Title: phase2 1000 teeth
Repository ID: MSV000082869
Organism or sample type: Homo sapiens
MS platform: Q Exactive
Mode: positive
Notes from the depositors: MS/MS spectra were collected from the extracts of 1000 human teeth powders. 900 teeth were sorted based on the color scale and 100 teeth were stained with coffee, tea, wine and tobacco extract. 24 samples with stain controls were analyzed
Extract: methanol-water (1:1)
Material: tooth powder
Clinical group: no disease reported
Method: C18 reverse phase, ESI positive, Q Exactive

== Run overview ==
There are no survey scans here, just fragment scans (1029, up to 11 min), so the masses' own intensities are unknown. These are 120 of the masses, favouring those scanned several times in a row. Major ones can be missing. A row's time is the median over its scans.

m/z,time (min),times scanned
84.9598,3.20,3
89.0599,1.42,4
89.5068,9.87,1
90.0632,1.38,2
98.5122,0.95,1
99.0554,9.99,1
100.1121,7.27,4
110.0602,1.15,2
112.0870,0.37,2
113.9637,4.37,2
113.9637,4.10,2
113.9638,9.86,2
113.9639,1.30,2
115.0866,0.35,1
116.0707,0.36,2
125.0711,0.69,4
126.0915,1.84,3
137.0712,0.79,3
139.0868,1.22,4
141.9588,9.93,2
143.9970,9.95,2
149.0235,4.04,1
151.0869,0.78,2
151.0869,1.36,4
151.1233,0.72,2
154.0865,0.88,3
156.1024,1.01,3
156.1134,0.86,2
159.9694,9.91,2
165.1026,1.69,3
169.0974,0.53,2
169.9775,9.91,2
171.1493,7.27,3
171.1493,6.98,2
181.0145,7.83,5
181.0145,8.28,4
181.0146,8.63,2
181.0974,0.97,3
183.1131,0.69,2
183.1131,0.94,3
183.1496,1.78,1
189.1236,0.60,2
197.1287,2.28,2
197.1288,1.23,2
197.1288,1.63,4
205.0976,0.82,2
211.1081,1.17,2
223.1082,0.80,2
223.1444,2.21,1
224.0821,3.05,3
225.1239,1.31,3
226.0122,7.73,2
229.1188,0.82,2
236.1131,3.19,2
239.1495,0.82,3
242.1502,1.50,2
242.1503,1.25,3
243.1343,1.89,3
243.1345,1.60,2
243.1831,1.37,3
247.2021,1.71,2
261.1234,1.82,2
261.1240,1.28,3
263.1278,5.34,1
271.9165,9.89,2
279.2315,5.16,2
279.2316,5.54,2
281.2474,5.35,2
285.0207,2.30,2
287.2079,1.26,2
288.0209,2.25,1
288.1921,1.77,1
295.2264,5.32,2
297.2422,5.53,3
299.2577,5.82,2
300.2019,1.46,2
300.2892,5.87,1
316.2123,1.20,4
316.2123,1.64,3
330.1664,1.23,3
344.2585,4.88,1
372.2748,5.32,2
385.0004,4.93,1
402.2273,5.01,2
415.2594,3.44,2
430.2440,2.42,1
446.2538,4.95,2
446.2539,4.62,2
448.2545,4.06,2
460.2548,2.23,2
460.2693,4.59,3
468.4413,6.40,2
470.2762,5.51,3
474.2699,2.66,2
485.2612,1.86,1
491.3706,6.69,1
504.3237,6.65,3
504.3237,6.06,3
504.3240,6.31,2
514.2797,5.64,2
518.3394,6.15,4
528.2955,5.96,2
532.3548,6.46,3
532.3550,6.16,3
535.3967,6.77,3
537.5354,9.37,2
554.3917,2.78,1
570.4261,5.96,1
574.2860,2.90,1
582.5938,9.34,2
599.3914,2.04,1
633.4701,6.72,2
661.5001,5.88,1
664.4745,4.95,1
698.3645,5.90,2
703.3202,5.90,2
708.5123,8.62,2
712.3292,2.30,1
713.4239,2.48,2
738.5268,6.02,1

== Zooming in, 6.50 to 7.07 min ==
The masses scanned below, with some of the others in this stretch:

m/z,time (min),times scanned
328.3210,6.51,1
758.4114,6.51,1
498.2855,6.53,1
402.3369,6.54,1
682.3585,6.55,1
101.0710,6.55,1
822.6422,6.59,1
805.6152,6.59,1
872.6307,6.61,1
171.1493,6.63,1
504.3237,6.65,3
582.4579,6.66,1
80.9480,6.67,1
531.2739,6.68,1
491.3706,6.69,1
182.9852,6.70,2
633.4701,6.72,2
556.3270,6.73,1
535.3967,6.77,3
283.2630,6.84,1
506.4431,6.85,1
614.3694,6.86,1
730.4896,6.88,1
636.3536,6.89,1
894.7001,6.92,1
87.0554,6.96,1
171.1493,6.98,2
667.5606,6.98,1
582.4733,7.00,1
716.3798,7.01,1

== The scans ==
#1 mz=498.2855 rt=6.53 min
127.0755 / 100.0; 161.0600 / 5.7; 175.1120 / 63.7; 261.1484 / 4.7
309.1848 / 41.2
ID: C29H40NO6+; most likely C29H36O6 as [M+NH4]+. No structure assigned. (p = 0.99).
Possible structures for C29H36O6 [M+NH4]+ (probability): C=C(C)C(=O)OC(C)COc1ccc(C(C)(C)c2ccc(OCC(C)OC(=O)C(=C)C)cc2)cc1 (0.18); C=C(C)C(=O)OCCCOc1ccc(C(C)(C)c2ccc(OCCCOC(=O)C(=C)C)cc2)cc1 (0.16); other (0.66)

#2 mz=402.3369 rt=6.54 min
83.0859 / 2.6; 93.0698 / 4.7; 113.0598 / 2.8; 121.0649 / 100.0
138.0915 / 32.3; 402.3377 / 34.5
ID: Fragments: 138.0915 C8H12NO+, 121.0649 C8H9O+, 93.0698 C7H9+. C26H44NO2+; most likely C26H43NO2 as [M+H]+. No structure assigned. (p = 0.94)

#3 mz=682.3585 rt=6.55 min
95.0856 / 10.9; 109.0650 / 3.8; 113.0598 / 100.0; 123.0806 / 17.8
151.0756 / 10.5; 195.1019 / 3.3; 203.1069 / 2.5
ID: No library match. Tentative formulas, best first: C38H52NO10+ 0.46. Small ions: 95.0856 C7H11+.

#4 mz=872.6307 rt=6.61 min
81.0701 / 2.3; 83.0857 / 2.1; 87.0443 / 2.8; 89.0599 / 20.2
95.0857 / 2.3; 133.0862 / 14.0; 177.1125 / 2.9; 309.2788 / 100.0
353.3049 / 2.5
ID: C44H90NO15+; most likely C44H86O15 as [M+NH4]+. No structure assigned. (p = 0.93).
Possible structures for C44H86O15 [M+NH4]+ (probability): CCCCCCCCC=CCCCCCCCC(=O)OCCOCCOCCOCCOCCOCCOCCOCCOCCOCCOCCOCCOCCO (in silico) (0.20); other (0.80)

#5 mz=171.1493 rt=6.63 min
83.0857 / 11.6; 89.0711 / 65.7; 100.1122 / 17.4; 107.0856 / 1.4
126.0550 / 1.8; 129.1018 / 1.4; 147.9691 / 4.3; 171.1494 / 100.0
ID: C9H19N2O+; most likely C9H18N2O as [M+H]+. No structure assigned. (p = 0.97).
Possible structures for C9H18N2O [M+H]+ (probability): 1-Cyclohexyl-3-ethylurea, CCNC(=O)NC1CCCCC1 (0.24); 2-amino-N-cyclohexylpropanamide, CC(N)C(=O)NC1CCCCC1 (0.07); other (0.69)

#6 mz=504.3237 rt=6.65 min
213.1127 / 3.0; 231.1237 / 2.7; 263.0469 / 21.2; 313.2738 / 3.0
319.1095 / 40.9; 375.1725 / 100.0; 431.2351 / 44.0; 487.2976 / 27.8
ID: Tentatively CC(C)(C)c1cc2c(c(C(C)(C)C)c1)OP(=O)(O)Oc1c(cc(C(C)(C)C)cc1C(C)(C)C)C2 (C29H43O4P, [M+NH4]+). (p = 0.63).
Possible structures for C29H43O4P [M+NH4]+ (probability): CC(C)(C)c1cc2c(c(C(C)(C)C)c1)OP(=O)(O)Oc1c(cc(C(C)(C)C)cc1C(C)(C)C)C2 (0.63); other (0.37)

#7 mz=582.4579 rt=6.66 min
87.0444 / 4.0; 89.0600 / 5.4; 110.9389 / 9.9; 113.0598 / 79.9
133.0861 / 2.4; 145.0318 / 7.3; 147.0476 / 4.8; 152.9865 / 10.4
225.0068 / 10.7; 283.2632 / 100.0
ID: [M+NH4]+ of C30H60O9; a weak lead is CCCCCCCCCCCCCCCC(=O)OCCOCCOCCOCCOCCOCCOCCO or something close to it. This scan alone may not settle the call. (p = 0.68)

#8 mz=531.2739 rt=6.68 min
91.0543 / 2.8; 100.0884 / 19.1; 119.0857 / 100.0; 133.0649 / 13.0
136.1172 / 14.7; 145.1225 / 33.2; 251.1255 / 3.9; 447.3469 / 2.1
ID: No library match. Tentative formulas, best first: C33H39O6+ 0.52. Assuming C33H39O6+: fragment formulas: 145.1225 C8H17O2+, 119.0857 C9H11+.

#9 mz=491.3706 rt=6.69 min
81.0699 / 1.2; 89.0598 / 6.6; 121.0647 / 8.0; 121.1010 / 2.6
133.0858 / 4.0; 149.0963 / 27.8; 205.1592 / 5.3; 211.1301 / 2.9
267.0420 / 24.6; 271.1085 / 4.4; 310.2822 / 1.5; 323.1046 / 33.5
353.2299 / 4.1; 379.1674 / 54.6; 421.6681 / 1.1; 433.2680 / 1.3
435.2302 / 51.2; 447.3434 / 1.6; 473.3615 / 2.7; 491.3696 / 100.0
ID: Ion formula probably C28H52NaO5+. This scan alone may not settle the call.

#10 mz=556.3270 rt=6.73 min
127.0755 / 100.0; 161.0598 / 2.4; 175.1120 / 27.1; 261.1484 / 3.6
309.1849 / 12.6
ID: C32H46NO7+; most likely C32H42O7 as [M+NH4]+. No structure assigned. (p = 0.97).
Possible structures for C32H42O7 [M+NH4]+ (probability): C=C(C)C(=O)OC(C)COc1ccc(C(C)(C)c2ccc(OCC(C)OCC(C)OC(=O)C(=C)C)cc2)cc1 (in silico) (0.16); other (0.84)

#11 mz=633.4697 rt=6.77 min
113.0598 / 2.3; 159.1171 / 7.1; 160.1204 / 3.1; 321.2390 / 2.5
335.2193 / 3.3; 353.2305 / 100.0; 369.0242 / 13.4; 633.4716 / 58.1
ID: Assigned ions: 353.2305 C18H34NaO5+, 159.1171 C12H15+. C36H66NaO7+; most likely C36H66O7 as [M+Na]+. No structure assigned. (p = 0.85).
Possible structures for C36H66O7 [M+Na]+ (probability): CCCCCCC(O)CC=CCCCCCCCC(=O)OOOC(=O)CCCCCCCC=CCC(O)CCCCCC (0.16); CCCCCC=CCC(O)C(O)CCCCCCCC(=O)OOC(=O)CCCCCCCC=CCC(O)CCCCCC (in silico) (0.14); other (0.70)

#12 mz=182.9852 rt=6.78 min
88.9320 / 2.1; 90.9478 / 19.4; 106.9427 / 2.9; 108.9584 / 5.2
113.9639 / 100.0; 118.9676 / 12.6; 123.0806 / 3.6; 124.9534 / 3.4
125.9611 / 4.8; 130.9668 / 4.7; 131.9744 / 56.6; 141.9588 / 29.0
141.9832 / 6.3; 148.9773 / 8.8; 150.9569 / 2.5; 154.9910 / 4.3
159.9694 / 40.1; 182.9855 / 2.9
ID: Likely inorganic or metal-containing ion. (p = 0.80)

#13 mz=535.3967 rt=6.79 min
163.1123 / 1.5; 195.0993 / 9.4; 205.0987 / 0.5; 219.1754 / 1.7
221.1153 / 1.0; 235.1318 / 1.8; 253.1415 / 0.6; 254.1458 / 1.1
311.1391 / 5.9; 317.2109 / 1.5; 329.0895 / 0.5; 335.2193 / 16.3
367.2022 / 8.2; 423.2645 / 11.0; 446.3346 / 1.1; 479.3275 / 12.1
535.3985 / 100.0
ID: Ion formula probably C30H56NaO6+. This scan alone may not settle the call.

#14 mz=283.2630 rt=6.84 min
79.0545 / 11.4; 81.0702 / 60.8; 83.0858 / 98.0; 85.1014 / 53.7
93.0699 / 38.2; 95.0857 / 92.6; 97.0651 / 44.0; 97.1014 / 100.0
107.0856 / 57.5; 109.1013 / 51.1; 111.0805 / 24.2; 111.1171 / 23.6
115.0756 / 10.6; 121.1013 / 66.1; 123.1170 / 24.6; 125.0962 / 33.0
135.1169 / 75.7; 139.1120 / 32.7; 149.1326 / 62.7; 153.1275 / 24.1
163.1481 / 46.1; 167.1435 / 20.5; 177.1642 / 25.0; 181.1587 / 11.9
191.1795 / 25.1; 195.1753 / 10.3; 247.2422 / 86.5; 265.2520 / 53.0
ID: The ion is C18H35O2+. (p = 1.00)

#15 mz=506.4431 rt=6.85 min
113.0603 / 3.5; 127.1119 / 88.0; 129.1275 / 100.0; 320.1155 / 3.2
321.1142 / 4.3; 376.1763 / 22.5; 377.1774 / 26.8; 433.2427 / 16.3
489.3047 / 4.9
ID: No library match. Tentative formulas, best first: C28H60NO6+ 0.22.

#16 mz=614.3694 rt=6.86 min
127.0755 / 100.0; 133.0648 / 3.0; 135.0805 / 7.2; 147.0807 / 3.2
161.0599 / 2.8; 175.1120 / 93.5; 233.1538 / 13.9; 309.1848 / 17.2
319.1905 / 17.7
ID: Fragment formulas: 319.1905 C19H27O4+, 309.1848 C21H25O2+, 233.1538 C15H21O2+, 175.1120 C12H15O+, 135.0805 C9H11O+, 127.0755 C7H11O2+. Ion formula probably C35H52NO8+. (p = 0.60)

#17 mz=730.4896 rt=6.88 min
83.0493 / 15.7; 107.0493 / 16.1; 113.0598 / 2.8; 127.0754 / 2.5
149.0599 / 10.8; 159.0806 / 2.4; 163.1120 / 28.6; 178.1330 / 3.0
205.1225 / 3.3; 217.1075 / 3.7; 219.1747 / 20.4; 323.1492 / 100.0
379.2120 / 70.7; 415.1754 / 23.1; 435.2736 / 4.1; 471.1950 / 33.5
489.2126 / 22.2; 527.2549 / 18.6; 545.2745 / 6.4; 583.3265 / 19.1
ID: C42H68NO9+; most likely C42H64O9 as [M+NH4]+. No structure assigned. (p = 0.91).
Possible structures for C42H64O9 [M+NH4]+ (probability): CCC(=O)OCC(CO)(COC(=O)CCc1cc(C(C)(C)C)c(O)c(C(C)(C)C)c1)COC(=O)CCc1cc(C(C)(C)C)c(O)c(C(C)(C)C)c1 (in silico) (0.12); CC(C)(C)c1cc(CCC(=O)OCC(CO)(COCC2CO2)COC(=O)CCc2cc(C(C)(C)C)c(O)c(C(C)(C)C)c2)cc(C(C)(C)C)c1O (in silico) (0.08); other (0.80)

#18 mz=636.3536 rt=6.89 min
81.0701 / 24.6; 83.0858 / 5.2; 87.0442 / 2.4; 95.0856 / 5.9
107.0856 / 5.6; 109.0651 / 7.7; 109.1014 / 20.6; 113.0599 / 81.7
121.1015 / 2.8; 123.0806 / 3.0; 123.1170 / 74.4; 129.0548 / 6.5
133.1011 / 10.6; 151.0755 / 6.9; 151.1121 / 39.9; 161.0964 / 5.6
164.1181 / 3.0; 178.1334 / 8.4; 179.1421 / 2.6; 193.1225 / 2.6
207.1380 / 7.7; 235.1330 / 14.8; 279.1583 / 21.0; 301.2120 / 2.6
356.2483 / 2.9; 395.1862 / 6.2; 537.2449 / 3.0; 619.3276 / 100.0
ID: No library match. Tentative formulas, best first: C37H50NO8+ 0.64. If right, neutral C37H46O8, [M+NH4]+. Precursor loses NH3 to 619.3276. Small ions: 151.1121 C10H15O+, 133.1011 C10H13+, 123.1170 C9H15+, 109.1014 C8H13+, 81.0701 C6H9+.

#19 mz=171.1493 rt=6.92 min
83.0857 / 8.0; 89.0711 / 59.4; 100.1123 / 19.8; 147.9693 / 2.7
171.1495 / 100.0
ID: Peaks explained: 100.1123 C6H14N+, 89.0711 C3H9N2O+, 83.0857 C6H11+. C9H19N2O+; most likely C9H18N2O as [M+H]+. No structure assigned. (p = 0.98).
Possible structures for C9H18N2O [M+H]+ (probability): 1-Cyclohexyl-3-ethylurea, CCNC(=O)NC1CCCCC1 (0.24); 2-amino-N-cyclohexylpropanamide, CC(N)C(=O)NC1CCCCC1 (0.07); other (0.69)

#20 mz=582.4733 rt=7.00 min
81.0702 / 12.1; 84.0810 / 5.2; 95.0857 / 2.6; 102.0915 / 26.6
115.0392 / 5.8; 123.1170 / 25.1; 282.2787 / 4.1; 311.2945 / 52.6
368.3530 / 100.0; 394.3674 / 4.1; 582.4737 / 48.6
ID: The ion is C34H64NO6+. (p = 0.93)

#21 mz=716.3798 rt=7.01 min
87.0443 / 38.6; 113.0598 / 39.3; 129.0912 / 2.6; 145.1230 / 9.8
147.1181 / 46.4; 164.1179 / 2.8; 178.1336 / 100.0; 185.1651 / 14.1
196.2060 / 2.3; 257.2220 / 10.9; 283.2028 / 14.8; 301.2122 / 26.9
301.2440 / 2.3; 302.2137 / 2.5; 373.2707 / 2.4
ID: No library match. No confident formula. Small ions: 145.1230 C8H17O2+, 87.0443 C4H7O2+.

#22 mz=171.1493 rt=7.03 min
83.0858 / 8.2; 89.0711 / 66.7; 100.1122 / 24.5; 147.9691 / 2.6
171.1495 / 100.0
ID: Assigned product ions: 100.1122 C6H14N+, 89.0711 C3H9N2O+, 83.0858 C6H11+. C9H19N2O+; most likely C9H18N2O as [M+H]+. No structure assigned. (p = 0.98).
Possible structures for C9H18N2O [M+H]+ (probability): 1-Cyclohexyl-3-ethylurea, CCNC(=O)NC1CCCCC1 (0.24); 2-amino-N-cyclohexylpropanamide, CC(N)C(=O)NC1CCCCC1 (0.07); other (0.69)

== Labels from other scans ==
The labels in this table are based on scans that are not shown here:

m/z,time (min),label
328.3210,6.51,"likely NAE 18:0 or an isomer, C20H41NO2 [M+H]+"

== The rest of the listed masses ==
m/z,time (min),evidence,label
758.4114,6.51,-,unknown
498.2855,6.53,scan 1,probably C29H36O6 [M+NH4]+
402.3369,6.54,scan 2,probably C26H43NO2 [M+H]+
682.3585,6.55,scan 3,unknown
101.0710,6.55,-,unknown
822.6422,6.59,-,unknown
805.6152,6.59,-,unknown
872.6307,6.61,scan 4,probably C44H86O15 [M+NH4]+
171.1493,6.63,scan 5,probably C9H18N2O [M+H]+
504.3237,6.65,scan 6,"tentatively CC(C)(C)c1cc2c(c(C(C)(C)C)c1)OP(=O)(O)Oc1c(cc(C(C)(C)C)cc1C(C)(C)C)C2, C29H43O4P [M+NH4]+, usually a lab contaminant"
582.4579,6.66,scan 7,"tentatively CCCCCCCCCCCCCCCC(=O)OCCOCCOCCOCCOCCOCCOCCO or an isomer, C30H60O9 [M+NH4]+, usually a lab contaminant"
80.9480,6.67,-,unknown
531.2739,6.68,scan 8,unknown
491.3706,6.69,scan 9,tentatively C28H52NaO5+
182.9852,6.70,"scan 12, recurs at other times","probably an inorganic or metal-containing ion (perhaps background, or a peak's tail)"
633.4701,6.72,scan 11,probably C36H66O7 [M+Na]+
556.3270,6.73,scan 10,probably C32H42O7 [M+NH4]+
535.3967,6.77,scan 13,tentatively C30H56NaO6+
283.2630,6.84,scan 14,C18H35O2+
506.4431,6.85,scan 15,unknown
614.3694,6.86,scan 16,tentatively C35H52NO8+
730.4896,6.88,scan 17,probably C42H64O9 [M+NH4]+
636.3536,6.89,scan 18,unknown
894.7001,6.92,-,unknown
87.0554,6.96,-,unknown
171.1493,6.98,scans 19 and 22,probably C9H18N2O [M+H]+
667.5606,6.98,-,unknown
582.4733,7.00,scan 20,C34H64NO6+
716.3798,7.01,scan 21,unknown